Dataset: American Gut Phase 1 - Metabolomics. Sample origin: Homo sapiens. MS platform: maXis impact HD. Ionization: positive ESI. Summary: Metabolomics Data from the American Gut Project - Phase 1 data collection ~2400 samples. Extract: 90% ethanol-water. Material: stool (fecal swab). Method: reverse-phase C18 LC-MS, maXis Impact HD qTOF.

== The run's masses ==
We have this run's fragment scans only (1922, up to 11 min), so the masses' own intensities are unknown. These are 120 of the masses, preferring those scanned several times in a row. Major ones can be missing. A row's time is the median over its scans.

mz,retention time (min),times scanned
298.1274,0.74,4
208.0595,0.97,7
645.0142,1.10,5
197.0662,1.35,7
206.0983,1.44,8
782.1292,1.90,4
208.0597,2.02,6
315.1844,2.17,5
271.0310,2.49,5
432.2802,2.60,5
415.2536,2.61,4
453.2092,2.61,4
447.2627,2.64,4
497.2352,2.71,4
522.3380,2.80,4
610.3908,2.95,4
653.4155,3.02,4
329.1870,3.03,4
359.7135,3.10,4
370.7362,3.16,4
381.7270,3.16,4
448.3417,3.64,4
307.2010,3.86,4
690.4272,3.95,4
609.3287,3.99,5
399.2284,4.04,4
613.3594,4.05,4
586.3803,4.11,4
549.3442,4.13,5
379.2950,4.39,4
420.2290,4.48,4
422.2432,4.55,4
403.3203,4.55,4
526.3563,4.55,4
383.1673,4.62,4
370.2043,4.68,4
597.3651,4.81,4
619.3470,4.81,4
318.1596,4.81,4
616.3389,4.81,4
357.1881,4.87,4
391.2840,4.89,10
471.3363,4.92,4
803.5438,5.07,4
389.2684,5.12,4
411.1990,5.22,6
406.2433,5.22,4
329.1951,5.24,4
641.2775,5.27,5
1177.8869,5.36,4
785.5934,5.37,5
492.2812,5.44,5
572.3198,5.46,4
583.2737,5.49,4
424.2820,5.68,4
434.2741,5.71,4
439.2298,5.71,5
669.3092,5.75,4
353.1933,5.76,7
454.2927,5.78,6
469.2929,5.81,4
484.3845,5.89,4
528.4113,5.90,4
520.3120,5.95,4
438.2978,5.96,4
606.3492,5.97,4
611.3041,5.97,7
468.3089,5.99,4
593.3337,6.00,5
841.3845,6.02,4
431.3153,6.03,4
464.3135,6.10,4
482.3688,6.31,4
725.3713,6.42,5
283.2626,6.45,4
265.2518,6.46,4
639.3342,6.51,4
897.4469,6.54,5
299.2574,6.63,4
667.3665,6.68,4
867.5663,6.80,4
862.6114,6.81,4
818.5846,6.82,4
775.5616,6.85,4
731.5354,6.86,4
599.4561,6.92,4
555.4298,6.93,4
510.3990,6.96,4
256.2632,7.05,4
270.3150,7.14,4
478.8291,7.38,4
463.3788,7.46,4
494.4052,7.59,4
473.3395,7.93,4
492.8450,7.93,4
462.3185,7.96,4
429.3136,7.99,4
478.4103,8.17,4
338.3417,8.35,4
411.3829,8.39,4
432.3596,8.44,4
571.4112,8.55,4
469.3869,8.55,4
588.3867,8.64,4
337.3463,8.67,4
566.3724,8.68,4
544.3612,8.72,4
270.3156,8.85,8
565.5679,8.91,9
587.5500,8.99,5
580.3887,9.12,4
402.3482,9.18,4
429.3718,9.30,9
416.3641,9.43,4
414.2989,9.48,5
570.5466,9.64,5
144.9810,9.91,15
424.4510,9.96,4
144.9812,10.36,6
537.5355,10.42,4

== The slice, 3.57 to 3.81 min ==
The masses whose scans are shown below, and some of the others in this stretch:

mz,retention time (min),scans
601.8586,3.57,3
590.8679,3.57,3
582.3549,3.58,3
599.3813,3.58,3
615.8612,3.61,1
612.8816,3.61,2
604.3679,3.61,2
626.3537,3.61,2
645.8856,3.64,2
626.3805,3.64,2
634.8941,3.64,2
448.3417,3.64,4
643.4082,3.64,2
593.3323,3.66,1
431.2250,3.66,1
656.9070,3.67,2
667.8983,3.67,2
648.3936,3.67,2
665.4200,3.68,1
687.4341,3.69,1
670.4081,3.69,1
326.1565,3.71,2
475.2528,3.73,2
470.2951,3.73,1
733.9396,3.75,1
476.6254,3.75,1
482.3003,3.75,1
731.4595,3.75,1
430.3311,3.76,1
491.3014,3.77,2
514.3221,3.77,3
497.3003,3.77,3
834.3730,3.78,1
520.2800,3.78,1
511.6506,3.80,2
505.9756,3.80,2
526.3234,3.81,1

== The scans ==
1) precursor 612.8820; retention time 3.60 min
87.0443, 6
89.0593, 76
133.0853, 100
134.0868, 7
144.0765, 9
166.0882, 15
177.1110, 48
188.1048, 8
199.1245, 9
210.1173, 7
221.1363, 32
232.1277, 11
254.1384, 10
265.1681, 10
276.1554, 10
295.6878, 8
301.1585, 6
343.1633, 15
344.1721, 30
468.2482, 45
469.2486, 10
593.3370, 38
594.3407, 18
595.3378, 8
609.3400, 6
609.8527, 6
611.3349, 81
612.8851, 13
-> Low-mass fragments fit 133.0853 C6H13O3+, 89.0593 C4H9O2+, 87.0443 C4H7O2+. Commonly read as 133.0853 (polyethylene glycol unit), 89.0593 (polyethylene glycol unit), though other structures fit.

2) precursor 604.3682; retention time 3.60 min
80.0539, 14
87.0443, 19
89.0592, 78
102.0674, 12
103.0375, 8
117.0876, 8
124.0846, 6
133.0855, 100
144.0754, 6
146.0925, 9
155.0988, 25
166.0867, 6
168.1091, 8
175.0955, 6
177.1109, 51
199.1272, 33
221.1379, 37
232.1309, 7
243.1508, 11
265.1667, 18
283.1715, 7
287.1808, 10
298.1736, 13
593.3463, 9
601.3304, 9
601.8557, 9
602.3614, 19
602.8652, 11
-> Tentative composition C30H54NO11+. A better scan would help confirm this.
Fragment ions: 265.1667: C15H23NO3+• | 232.1309: C14H18NO2+ | 221.1379: C10H21O5+ | 177.1109: C8H17O4+ | 175.0955: C8H15O4+ | 133.0855: C6H13O3+ | 103.0375: C4H7O3+ | 89.0592: C4H9O2+ | 87.0443: C4H7O2+

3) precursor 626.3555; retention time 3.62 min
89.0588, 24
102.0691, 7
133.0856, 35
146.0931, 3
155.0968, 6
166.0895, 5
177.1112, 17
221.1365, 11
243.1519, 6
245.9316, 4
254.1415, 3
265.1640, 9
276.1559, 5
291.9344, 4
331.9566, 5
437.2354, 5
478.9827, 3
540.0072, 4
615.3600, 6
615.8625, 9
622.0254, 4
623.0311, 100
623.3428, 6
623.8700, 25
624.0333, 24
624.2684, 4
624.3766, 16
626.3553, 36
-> Tentative composition C29H56NO11S+. This spectrum alone may not be enough to confirm it. Much of the strong signal is not assigned to this ion.

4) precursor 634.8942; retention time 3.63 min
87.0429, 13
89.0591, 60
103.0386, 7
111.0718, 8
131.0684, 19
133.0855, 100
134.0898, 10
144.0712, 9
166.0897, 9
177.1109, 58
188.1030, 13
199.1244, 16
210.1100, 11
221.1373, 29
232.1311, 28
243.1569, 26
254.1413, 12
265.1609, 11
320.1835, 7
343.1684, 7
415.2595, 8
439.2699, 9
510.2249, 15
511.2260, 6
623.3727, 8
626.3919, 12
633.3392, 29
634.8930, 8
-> Low-mass fragments fit 133.0855 C6H13O3+, 103.0386 C4H7O3+, 89.0591 C4H9O2+, 87.0429 C4H7O2+. Commonly read as 133.0855 (polyethylene glycol unit), 89.0591 (polyethylene glycol unit), though other structures fit.

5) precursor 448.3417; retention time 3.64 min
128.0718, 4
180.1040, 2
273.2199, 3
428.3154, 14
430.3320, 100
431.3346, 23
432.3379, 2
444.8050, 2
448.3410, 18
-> Composition C27H46NO4+; not identified further. A better scan would help confirm this.

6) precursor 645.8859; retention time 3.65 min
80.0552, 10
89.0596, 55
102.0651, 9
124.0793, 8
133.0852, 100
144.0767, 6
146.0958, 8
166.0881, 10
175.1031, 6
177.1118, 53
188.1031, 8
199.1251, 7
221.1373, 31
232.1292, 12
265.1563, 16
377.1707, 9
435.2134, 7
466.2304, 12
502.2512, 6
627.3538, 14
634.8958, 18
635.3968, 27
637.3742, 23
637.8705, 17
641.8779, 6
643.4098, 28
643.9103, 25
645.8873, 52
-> Low-mass fragments fit 146.0958 C10H12N+, 133.0852 C6H13O3+, 102.0651 C3H8N3O+, 89.0596 C4H9O2+. Commonly read as 133.0852 (polyethylene glycol unit), 89.0596 (polyethylene glycol unit), though other structures fit.

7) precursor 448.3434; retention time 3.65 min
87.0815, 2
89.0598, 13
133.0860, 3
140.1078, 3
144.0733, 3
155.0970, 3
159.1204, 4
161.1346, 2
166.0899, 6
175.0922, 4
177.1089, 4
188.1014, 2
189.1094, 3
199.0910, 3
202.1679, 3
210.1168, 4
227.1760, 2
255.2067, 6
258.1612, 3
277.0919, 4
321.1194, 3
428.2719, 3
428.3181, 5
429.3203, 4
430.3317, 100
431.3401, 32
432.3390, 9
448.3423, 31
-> Tentative composition C27H46NO4+. A better scan would help confirm this.

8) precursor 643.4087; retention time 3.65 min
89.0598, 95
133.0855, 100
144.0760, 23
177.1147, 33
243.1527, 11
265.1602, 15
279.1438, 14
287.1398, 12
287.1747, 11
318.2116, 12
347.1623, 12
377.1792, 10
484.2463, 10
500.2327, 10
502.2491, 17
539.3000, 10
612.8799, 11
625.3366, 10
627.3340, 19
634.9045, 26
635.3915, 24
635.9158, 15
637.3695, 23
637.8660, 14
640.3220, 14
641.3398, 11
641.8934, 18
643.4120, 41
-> Low-mass fragments fit 144.0760 C5H10N3O2+, 133.0855 C6H13O3+, 89.0598 C4H9O2+. Commonly read as 133.0855 (polyethylene glycol unit), 89.0598 (polyethylene glycol unit), though other structures fit.

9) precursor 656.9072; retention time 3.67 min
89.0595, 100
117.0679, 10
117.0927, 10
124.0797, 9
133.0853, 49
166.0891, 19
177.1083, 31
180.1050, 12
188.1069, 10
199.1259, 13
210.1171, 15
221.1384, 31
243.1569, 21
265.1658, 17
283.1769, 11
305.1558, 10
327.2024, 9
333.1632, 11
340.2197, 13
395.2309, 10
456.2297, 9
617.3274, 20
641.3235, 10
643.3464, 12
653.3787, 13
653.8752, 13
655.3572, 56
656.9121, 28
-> Low-mass fragments fit 133.0853 C6H13O3+, 89.0595 C4H9O2+. Commonly read as 133.0853 (polyethylene glycol unit), 89.0595 (polyethylene glycol unit), though other structures fit.

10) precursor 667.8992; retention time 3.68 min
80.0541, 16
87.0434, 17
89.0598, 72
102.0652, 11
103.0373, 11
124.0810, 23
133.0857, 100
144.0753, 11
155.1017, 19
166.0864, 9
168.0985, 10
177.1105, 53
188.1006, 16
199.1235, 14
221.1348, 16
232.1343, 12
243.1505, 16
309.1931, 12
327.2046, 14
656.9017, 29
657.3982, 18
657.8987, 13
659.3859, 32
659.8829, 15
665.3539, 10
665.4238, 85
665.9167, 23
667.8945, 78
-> Low-mass fragments fit 144.0753 C5H10N3O2+, 133.0857 C6H13O3+, 102.0652 C3H8N3O+, 89.0598 C4H9O2+, 87.0434 C4H7O2+. Commonly read as 133.0857 (polyethylene glycol unit), 89.0598 (polyethylene glycol unit), though other structures fit.

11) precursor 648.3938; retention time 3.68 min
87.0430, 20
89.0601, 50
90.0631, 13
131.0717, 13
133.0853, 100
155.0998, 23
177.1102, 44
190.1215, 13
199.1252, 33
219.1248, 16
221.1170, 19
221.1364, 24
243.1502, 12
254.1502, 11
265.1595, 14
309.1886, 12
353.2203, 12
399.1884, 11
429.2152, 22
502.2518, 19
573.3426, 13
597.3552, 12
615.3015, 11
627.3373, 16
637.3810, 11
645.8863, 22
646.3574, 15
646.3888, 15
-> Tentative composition C32H58NO12+.
Fragment ions: 399.1884: C19H29NO8+• | 309.1886: C14H29O7+ | 254.1502: C14H22O4+• | 221.1364: C10H21O5+ | 221.1170: C13H17O3+ | 219.1248: C13H17NO2+• | 190.1215: C12H16NO+ | 177.1102: C8H17O4+ | 133.0853: C6H13O3+ | 131.0717: C9H9N+• | 89.0601: C4H9O2+ | 87.0430: C4H7O2+

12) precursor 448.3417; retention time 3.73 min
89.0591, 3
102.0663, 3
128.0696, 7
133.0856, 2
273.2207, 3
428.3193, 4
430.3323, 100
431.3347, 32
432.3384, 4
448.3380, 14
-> Composition C27H46NO4+; not identified further. A better scan would help confirm this.

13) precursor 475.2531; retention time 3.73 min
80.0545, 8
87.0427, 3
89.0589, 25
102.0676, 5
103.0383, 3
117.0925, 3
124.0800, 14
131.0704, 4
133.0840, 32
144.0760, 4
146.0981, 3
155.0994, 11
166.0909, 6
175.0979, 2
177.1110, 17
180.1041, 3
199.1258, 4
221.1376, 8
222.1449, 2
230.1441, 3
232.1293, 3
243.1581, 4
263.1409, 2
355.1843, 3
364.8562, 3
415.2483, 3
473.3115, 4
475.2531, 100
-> Low-mass fragments fit 144.0760 C5H10N3O2+, 103.0383 C4H7O3+, 89.0589 C4H9O2+. Commonly read as 89.0589 (polyethylene glycol unit), though other structures fit.

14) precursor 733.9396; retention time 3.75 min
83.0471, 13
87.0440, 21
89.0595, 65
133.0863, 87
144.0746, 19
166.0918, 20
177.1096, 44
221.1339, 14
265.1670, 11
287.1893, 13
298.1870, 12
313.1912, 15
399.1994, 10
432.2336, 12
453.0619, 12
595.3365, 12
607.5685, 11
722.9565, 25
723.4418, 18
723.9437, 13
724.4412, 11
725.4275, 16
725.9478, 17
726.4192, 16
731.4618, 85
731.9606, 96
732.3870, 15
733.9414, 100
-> Low-mass fragments fit 89.0595 C4H9O2+, 87.0440 C4H7O2+. Commonly read as 89.0595 (polyethylene glycol unit), though other structures fit.

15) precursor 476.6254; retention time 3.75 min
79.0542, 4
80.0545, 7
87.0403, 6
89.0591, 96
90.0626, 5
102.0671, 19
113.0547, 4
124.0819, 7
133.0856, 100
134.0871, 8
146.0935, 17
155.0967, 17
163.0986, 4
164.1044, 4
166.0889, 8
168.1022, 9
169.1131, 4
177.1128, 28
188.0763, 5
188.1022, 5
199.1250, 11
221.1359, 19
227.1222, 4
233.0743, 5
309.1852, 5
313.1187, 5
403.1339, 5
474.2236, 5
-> Low-mass fragments fit 133.0856 C6H13O3+, 89.0591 C4H9O2+. Commonly read as 133.0856 (polyethylene glycol unit), 89.0591 (polyethylene glycol unit), though other structures fit.

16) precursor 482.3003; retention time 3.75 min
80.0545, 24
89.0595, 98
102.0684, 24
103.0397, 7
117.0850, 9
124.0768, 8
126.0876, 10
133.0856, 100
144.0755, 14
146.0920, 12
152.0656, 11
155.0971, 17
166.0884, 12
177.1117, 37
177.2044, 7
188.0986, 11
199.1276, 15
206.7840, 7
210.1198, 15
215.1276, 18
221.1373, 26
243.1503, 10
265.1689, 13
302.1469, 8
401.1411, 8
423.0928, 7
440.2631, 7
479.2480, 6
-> Low-mass fragments fit 144.0755 C5H10N3O2+, 133.0856 C6H13O3+, 89.0595 C4H9O2+. Commonly read as 133.0856 (polyethylene glycol unit), 89.0595 (polyethylene glycol unit), though other structures fit.

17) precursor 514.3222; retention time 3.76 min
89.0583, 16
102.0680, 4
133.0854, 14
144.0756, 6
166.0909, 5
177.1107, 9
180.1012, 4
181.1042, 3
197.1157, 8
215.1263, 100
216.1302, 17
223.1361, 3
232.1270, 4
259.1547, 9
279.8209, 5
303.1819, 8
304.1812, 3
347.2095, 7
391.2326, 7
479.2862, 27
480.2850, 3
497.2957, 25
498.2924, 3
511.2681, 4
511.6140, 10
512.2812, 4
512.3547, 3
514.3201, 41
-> Ion C23H48NO11+, likely [M+NH4]+ of C23H44O11; structure open. A better scan would help confirm this.
Fragment ions: 514.3201: precursor | 215.1263: C11H19O4+ | 197.1157: C11H17O3+ | 180.1012: C10H14NO2+ | 177.1107: C8H17O4+ | 133.0854: C6H13O3+ | 89.0583: C4H9O2+
Candidates for C23H44O11 [M+NH4]+, with the chance of each: O=C(O)CCCCCCCC(=O)OCCOCCOCCOCCOCCOCCOCCO (in silico), p=15% | not listed, p=85%

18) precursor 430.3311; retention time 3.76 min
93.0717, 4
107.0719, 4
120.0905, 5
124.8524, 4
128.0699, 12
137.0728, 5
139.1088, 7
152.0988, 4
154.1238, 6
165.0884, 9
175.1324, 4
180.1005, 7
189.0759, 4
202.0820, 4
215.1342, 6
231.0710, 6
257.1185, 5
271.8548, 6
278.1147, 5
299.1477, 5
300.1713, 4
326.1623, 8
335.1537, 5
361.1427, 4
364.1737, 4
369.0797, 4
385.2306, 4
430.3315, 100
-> Tentative composition C27H44NO3+.

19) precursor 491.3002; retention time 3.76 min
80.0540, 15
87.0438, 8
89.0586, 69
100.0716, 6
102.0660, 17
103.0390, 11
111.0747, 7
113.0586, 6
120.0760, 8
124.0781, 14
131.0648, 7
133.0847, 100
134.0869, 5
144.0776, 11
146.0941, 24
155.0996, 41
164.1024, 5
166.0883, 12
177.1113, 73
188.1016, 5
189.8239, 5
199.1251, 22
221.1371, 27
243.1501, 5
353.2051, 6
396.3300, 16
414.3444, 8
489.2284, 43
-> Tentative composition C28H43O7+. This ion alone may not settle the call.
Fragment ions: 113.0586: C6H9O2+ | 103.0390: C4H7O3+ | 87.0438: C4H7O2+

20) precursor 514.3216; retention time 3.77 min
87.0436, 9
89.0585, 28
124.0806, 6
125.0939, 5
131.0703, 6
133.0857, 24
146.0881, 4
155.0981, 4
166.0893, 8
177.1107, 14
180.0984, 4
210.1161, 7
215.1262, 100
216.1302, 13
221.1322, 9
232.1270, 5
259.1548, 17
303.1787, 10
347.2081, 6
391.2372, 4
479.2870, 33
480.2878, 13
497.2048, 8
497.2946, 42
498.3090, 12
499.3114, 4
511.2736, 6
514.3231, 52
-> Mass differences fit NH3 to 497.2946. Low-mass fragments fit 133.0857 C6H13O3+, 131.0703 C6H11O3+, 89.0585 C4H9O2+, 87.0436 C4H7O2+. Commonly read as 133.0857 (polyethylene glycol unit), 89.0585 (polyethylene glycol unit), though other structures fit.

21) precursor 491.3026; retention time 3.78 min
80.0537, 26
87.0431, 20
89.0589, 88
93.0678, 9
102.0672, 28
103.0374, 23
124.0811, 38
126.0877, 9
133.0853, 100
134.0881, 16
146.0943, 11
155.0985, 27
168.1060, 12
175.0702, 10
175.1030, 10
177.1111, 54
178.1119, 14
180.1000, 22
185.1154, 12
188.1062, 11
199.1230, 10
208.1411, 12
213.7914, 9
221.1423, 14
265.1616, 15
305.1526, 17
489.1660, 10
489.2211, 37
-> Tentative composition C25H47O7S+.
Fragment ions: 265.1616: C16H25OS+ | 185.1154: C10H17O3+ | 87.0431: C4H7O2+
Candidates for C25H50O9S [M+H-2H2O]+, with the chance of each: O=C(O)COCCOCCOCCOCCOCCOCCOCCCCCCCCCCCS, p=10% | not listed, p=90%

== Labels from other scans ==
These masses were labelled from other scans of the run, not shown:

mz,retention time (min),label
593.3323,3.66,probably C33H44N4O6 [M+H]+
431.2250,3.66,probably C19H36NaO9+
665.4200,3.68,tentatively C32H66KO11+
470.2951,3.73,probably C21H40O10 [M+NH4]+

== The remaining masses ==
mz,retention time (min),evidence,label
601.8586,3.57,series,"likely an ethoxylated polymer, in a series 44.026 Da apart in neutral mass"
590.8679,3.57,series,"likely an ethoxylated polymer, in a series 44.026 Da apart in neutral mass"
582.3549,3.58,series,"likely an ethoxylated polymer, in a series 44.026 Da apart in neutral mass"
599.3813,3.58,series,"likely an ethoxylated polymer, in a series 44.026 Da apart in neutral mass"
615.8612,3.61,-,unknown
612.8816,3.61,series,"likely an ethoxylated polymer, in a series 44.026 Da apart in neutral mass"
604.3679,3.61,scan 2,"tentatively C30H54NO11+, in a PEG-type series, so probably a contaminant"
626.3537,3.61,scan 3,tentatively C29H56NO11S+ (the spectrum may be mixed)
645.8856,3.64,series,"likely an ethoxylated polymer, in a series 44.026 Da apart in neutral mass"
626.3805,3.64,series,"likely an ethoxylated polymer, in a series 44.026 Da apart in neutral mass"
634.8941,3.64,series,"likely an ethoxylated polymer, in a series 44.026 Da apart in neutral mass"
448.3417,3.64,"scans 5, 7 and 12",probably C27H46NO4+
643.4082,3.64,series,"likely an ethoxylated polymer, in a series 44.026 Da apart in neutral mass"
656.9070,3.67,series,"likely an ethoxylated polymer, in a series 44.026 Da apart in neutral mass"
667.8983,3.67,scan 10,unknown
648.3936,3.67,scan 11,"tentatively C32H58NO12+, in a PEG-type series, so probably a contaminant"
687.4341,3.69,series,"likely an ethoxylated polymer, in a series 44.026 Da apart in neutral mass"
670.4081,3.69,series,"likely an ethoxylated polymer, in a series 44.026 Da apart in neutral mass"
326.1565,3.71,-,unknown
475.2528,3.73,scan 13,unknown
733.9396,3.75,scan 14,unknown
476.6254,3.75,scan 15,unknown
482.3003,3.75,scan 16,unknown
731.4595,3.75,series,"likely an ethoxylated polymer, in a series 44.026 Da apart in neutral mass"
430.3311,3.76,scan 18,tentatively C27H44NO3+
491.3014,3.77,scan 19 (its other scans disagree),tentatively C28H43O7+
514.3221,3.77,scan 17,probably C23H44O11 [M+NH4]+
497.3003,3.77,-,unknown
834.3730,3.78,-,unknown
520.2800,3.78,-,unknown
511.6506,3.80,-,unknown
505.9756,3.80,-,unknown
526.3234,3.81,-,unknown